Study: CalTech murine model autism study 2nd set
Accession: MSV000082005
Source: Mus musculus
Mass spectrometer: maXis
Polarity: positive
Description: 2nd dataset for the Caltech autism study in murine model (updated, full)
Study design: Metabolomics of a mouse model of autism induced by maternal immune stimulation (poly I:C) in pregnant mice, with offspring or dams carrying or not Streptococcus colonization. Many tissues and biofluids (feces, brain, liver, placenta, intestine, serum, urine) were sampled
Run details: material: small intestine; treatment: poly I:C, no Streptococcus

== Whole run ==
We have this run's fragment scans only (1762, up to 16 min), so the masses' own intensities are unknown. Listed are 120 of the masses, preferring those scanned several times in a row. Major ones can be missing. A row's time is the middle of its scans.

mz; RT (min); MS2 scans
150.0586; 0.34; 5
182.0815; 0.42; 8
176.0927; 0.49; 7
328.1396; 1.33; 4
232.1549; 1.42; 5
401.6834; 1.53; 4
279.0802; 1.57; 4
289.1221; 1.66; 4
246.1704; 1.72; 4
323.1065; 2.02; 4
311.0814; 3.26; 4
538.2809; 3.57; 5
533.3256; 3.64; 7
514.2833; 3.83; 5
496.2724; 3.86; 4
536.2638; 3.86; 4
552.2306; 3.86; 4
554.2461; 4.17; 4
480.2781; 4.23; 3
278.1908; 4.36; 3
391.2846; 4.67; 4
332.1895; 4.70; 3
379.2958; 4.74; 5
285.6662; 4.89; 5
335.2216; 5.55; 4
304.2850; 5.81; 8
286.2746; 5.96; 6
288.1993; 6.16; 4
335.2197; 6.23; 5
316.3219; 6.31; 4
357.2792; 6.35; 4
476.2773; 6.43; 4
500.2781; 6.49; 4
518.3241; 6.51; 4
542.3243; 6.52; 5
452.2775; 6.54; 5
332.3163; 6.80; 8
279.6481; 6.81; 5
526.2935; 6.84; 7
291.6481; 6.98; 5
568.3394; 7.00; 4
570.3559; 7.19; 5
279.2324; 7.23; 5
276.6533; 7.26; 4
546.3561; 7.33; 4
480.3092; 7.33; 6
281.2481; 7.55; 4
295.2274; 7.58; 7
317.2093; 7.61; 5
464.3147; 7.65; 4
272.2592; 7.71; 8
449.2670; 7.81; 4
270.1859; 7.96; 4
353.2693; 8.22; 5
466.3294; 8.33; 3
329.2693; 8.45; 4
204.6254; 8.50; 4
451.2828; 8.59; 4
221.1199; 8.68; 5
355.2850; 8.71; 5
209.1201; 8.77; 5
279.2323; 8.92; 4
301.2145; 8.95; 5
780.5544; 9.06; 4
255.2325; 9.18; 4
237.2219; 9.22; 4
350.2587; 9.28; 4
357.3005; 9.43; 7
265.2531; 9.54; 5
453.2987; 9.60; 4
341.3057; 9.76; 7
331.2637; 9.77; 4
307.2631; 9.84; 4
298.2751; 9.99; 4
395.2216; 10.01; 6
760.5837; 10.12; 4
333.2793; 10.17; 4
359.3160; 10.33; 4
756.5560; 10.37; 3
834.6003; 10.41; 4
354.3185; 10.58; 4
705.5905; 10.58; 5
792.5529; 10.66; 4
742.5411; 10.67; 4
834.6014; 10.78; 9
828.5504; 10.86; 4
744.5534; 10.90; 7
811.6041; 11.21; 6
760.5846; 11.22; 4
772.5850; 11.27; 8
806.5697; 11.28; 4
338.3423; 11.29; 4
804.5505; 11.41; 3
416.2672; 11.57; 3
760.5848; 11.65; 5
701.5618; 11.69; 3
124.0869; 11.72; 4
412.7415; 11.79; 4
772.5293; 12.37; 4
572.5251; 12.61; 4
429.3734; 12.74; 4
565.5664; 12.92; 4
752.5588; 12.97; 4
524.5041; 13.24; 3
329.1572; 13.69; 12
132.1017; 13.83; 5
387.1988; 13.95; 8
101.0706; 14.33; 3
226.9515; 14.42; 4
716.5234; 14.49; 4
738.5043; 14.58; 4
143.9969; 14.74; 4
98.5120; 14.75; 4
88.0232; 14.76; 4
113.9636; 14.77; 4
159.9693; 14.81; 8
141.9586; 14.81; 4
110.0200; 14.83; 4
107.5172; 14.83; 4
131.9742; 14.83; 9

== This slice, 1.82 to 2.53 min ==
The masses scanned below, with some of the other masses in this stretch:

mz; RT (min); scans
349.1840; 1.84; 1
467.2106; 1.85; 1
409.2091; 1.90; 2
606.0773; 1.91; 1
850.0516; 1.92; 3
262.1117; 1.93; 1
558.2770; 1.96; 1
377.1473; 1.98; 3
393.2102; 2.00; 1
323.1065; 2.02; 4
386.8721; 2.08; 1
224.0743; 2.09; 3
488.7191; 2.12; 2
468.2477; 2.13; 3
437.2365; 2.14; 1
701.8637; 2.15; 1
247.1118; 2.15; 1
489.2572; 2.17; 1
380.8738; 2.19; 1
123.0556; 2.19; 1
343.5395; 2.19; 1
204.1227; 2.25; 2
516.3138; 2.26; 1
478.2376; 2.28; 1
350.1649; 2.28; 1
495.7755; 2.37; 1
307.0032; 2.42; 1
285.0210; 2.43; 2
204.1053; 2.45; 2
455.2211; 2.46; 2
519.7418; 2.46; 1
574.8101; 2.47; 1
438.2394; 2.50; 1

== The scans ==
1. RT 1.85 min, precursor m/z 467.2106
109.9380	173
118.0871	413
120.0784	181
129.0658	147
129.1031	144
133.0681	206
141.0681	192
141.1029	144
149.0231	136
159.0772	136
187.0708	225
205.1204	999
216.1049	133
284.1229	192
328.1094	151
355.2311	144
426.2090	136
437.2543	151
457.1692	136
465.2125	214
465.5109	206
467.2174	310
Low-mass fragments fit 141.1029 C7H13N2O+, 129.0658 C5H9N2O2+.

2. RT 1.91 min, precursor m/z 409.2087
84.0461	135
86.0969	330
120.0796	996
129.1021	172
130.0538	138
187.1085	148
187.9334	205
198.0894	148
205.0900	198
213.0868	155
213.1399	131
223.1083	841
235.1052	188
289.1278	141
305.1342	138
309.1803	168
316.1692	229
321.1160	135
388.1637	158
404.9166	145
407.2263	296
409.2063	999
Best ion formula, uncertain: C19H29N4O6+.

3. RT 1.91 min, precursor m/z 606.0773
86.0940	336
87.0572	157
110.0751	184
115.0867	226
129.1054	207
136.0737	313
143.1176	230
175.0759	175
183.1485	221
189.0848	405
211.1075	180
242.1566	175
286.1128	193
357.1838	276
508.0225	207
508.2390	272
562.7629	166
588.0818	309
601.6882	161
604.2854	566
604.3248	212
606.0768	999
Low-mass fragments fit 143.1176 C7H15N2O+, 115.0867 C5H11N2O+.

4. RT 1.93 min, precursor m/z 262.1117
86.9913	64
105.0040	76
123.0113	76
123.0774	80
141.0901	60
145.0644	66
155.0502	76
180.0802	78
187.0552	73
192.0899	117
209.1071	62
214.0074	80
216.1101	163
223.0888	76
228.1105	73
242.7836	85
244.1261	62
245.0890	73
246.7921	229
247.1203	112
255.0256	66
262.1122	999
Not annotated.

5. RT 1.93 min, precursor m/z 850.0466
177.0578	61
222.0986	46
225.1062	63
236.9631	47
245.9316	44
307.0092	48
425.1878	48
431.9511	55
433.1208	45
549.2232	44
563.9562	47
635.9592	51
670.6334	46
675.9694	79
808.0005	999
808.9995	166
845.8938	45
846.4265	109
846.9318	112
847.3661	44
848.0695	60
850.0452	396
Best ion formula, uncertain: C36H25KN7O10S3+. Estimated probability 0.56.
Assigned peaks:
  850.0452: C36H25KN7O10S3+ precursor
  808.0005: C33H19KN7O10S3+ loss of C3H6

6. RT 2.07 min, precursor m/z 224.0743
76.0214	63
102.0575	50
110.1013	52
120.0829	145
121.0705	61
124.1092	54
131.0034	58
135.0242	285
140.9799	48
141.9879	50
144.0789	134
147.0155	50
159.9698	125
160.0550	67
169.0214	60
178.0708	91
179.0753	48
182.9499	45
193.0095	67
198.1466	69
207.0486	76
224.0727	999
The ion is C11H14NO2S+. A better scan would help confirm this.

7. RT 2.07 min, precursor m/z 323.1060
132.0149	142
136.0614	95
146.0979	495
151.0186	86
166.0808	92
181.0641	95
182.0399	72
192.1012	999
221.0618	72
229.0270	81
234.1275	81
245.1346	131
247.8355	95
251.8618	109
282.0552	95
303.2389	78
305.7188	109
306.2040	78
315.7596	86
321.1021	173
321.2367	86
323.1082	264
Low-mass fragments fit 136.0614 C5H6N5+.

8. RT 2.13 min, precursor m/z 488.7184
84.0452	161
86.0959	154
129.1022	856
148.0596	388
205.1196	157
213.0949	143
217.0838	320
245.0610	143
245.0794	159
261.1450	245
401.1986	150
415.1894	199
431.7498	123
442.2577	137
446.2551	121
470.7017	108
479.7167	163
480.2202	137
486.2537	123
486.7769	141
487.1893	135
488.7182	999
Low-mass fragments fit 129.1022 C6H13N2O+, 86.0959 C5H12N+.

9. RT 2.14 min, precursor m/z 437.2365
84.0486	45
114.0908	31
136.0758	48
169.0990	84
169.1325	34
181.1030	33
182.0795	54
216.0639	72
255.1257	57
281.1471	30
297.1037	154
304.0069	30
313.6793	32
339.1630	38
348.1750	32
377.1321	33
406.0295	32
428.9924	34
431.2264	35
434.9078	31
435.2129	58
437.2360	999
Best ion formula, uncertain: C18H38NaO10+. Another ion of the same compound would help confirm this.

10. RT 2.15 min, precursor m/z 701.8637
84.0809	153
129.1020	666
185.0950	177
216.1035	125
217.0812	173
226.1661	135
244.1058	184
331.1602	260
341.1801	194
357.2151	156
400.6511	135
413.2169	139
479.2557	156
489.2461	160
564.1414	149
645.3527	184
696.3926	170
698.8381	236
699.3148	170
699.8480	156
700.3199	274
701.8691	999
Low-mass fragments fit 129.1020 C6H13N2O+, 84.0809 C5H10N+.

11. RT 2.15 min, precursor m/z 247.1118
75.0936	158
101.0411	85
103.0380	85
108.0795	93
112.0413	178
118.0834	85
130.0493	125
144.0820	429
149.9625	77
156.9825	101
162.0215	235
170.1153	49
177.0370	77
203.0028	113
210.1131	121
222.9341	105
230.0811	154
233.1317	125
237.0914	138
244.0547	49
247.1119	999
Best ion formula, uncertain: C10H19N2O3S+. A better scan would help confirm this.

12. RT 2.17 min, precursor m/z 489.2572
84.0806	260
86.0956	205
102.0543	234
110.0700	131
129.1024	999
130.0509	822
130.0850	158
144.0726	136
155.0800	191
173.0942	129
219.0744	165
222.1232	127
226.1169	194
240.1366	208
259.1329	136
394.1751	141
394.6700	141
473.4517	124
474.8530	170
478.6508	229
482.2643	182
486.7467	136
Low-mass fragments fit 129.1024 C6H13N2O+, 84.0806 C5H10N+.

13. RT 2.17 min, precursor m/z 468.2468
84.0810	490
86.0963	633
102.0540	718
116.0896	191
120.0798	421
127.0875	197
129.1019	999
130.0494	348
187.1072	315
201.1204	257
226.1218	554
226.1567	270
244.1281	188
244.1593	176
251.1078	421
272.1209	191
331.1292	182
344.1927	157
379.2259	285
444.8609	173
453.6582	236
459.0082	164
Low-mass fragments fit 130.0494 C5H8NO3+, 129.1019 C6H13N2O+, 86.0963 C5H12N+, 84.0810 C5H10N+.

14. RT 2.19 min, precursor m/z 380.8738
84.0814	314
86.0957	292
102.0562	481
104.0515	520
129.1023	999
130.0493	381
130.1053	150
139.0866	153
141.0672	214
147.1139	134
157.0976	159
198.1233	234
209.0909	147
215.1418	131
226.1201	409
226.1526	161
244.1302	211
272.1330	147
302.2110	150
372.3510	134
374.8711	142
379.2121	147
Low-mass fragments fit 157.0976 C7H13N2O2+, 139.0866 C7H11N2O+, 129.1023 C6H13N2O+, 84.0814 C5H10N+.

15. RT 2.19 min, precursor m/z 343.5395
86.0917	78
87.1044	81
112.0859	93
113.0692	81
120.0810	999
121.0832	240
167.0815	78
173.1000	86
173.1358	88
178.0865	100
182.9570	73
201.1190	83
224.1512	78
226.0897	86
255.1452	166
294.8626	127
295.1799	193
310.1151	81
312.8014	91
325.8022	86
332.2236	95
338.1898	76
Low-mass fragments fit 120.0810 C8H10N+.

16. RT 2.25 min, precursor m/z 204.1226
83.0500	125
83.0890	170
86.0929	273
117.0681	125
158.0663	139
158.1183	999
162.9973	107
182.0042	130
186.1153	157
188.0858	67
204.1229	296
Best ion formula, uncertain: C9H18NO4+. Estimated probability 0.83. Class: Carboxylic acids and derivatives.
Assigned peaks:
  204.1229: C9H18NO4+ precursor
  158.1183: C8H16NO2+ loss of CH2O2
  83.0500: C5H7O+

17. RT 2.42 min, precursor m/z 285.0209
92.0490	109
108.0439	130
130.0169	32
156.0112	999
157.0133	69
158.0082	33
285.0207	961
[M+H]+ of C10H9ClN4O2S; best candidate, uncertain: Sulfachloropyridazine, Nc1ccc(S(=O)(=O)Nc2ccc(Cl)nn2)cc1. Estimated probability 0.65. Class: Benzene and substituted derivatives.
Assigned peaks:
  285.0207: C10H10ClN4O2S+ precursor
  156.0112: C6H6NO2S+
  108.0439: C6H6NO+
  92.0490: C6H6N+
Ranked candidates for C10H9ClN4O2S [M+H]+:
  Sulfachloropyridazine, Nc1ccc(S(=O)(=O)Nc2ccc(Cl)nn2)cc1 (0.65)
  Sulfaclozine, Nc1ccc(S(=O)(=O)Nc2cncc(Cl)n2)cc1 (0.04)
  none of these (0.31)

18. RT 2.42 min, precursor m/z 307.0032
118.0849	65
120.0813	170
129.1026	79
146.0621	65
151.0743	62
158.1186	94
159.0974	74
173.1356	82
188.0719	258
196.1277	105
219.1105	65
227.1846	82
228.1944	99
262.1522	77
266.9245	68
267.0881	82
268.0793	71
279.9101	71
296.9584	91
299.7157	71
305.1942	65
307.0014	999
Appears at about the same time as scan 17, and the two masses fit one molecule, C10H9ClN4O2S, as [M+H]+ there and [M+Na]+ here. The ion is then C10H9ClN4NaO2S+.

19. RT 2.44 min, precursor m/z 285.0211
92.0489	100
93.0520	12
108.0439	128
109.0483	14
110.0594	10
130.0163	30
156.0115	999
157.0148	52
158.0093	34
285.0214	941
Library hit: Sulfachloropyridazine; C10H9ClN4O2S; [M+H]+; c1(Cl)ccc(NS(=O)(=O)c2ccc(N)cc2)nn1. Could also be Sulfaclozine (Nc1ccc(S(=O)(=O)Nc2cncc(Cl)n2)cc1). Compound class: Benzenoids / Benzene and substituted derivatives.
Assigned peaks:
  285.0214: C10H10ClN4O2S+ precursor
  156.0115: C6H6NO2S+
  130.0163: C4H5ClN3+
  110.0594: C6H8NO+
  108.0439: C6H6NO+
  92.0489: C6H6N+

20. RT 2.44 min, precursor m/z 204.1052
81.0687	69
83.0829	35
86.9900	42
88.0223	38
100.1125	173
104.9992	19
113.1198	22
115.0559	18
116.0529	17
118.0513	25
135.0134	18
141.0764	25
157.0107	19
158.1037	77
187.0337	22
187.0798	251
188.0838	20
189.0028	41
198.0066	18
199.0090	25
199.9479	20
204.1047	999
Best ion formula, uncertain: C9H18NO2S+. The call may need more than this one scan.

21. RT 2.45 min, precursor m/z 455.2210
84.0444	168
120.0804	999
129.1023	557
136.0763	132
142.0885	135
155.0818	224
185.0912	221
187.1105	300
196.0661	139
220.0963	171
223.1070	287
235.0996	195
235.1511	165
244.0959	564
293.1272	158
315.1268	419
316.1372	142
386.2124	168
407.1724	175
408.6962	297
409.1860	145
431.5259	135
Low-mass fragments fit 155.0818 C7H11N2O2+, 136.0763 C8H10NO+, 129.1023 C6H13N2O+, 120.0804 C8H10N+, 84.0444 C4H6NO+.

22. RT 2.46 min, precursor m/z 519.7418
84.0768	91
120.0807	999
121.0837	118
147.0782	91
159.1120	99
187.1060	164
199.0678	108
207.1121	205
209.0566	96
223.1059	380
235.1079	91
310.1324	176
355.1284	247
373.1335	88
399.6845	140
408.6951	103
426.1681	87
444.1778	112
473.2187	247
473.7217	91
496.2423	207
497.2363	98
Low-mass fragments fit 120.0807 C8H10N+.

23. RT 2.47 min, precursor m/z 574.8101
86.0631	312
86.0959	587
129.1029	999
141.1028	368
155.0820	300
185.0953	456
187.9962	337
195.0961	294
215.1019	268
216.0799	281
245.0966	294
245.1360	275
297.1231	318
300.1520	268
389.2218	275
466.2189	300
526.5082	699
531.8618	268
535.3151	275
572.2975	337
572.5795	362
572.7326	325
Low-mass fragments fit 155.0820 C7H11N2O2+, 141.1028 C7H13N2O+, 129.1029 C6H13N2O+, 86.0959 C5H12N+.

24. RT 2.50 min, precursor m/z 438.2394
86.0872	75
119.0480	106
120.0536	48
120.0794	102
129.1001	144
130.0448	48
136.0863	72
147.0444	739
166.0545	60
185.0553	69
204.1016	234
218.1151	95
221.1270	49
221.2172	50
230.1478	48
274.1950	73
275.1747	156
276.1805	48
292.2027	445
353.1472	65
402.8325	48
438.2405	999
[M+H]+ of C25H31N3O4, probably Dicoumaroyl Spermidine, O=C(C=Cc1ccc(O)cc1)NCCCCNCCCNC(=O)C=Cc1ccc(O)cc1. Estimated probability 0.78.
Assigned peaks:
  438.2405: C25H32N3O4+ precursor
  292.2027: C16H26N3O2+
  275.1747: C16H23N2O2+
  204.1016: C12H14NO2+
  185.0553: C7H9N2O4+
  147.0444: C9H7O2+ coumaroyl acylium
  136.0863: C7H10N3+
  119.0480: C6H5N3+•
Ranked candidates for C25H31N3O4 [M+H]+:
  Dicoumaroyl Spermidine, O=C(C=Cc1ccc(O)cc1)NCCCCNCCCNC(=O)C=Cc1ccc(O)cc1 (0.78)
  NCCCNCCCCN(C(=O)C=Cc1ccc(O)cc1)C(=O)C=Cc1ccc(O)cc1 (0.03)
  none of these (0.19)

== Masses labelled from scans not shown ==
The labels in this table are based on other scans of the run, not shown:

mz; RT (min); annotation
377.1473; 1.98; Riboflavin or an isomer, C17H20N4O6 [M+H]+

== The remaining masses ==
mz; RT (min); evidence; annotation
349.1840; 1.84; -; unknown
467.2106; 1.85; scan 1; unknown
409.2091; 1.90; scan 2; tentatively C19H29N4O6+
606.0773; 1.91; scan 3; unknown
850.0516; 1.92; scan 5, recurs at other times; tentatively C36H25KN7O10S3+ (perhaps background, or a peak's tail)
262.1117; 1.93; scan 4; unknown
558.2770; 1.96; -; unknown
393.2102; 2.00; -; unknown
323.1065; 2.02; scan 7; unknown
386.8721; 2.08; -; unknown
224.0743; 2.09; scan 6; probably C11H14NO2S+
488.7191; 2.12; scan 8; unknown
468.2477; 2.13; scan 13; unknown
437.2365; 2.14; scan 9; tentatively C18H38NaO10+
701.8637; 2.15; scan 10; unknown
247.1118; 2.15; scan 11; tentatively C10H19N2O3S+
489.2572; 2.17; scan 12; unknown
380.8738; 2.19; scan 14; unknown
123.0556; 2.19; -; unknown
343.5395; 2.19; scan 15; unknown
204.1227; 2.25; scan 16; tentatively C9H18NO4+
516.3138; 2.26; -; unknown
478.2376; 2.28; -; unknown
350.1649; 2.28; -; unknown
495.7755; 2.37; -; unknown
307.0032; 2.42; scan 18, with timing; probably [M+Na]+ of the molecule that gives 285.0210 (putatively Sulfachloropyridazine or an isomer), often an added standard
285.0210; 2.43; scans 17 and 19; putatively Sulfachloropyridazine or an isomer, C10H9ClN4O2S [M+H]+, often an added standard
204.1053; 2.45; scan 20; tentatively C9H18NO2S+
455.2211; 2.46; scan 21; unknown
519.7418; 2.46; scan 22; unknown
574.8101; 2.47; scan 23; unknown
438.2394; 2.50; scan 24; likely Dicoumaroyl Spermidine, C25H31N3O4 [M+H]+

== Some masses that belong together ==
- At 2.43 min, 2 masses probably come from one molecule, putatively Sulfachloropyridazine or an isomer (C10H9ClN4O2S), often an added standard: 285.0210 [M+H]+ and 307.0032 [M+Na]+.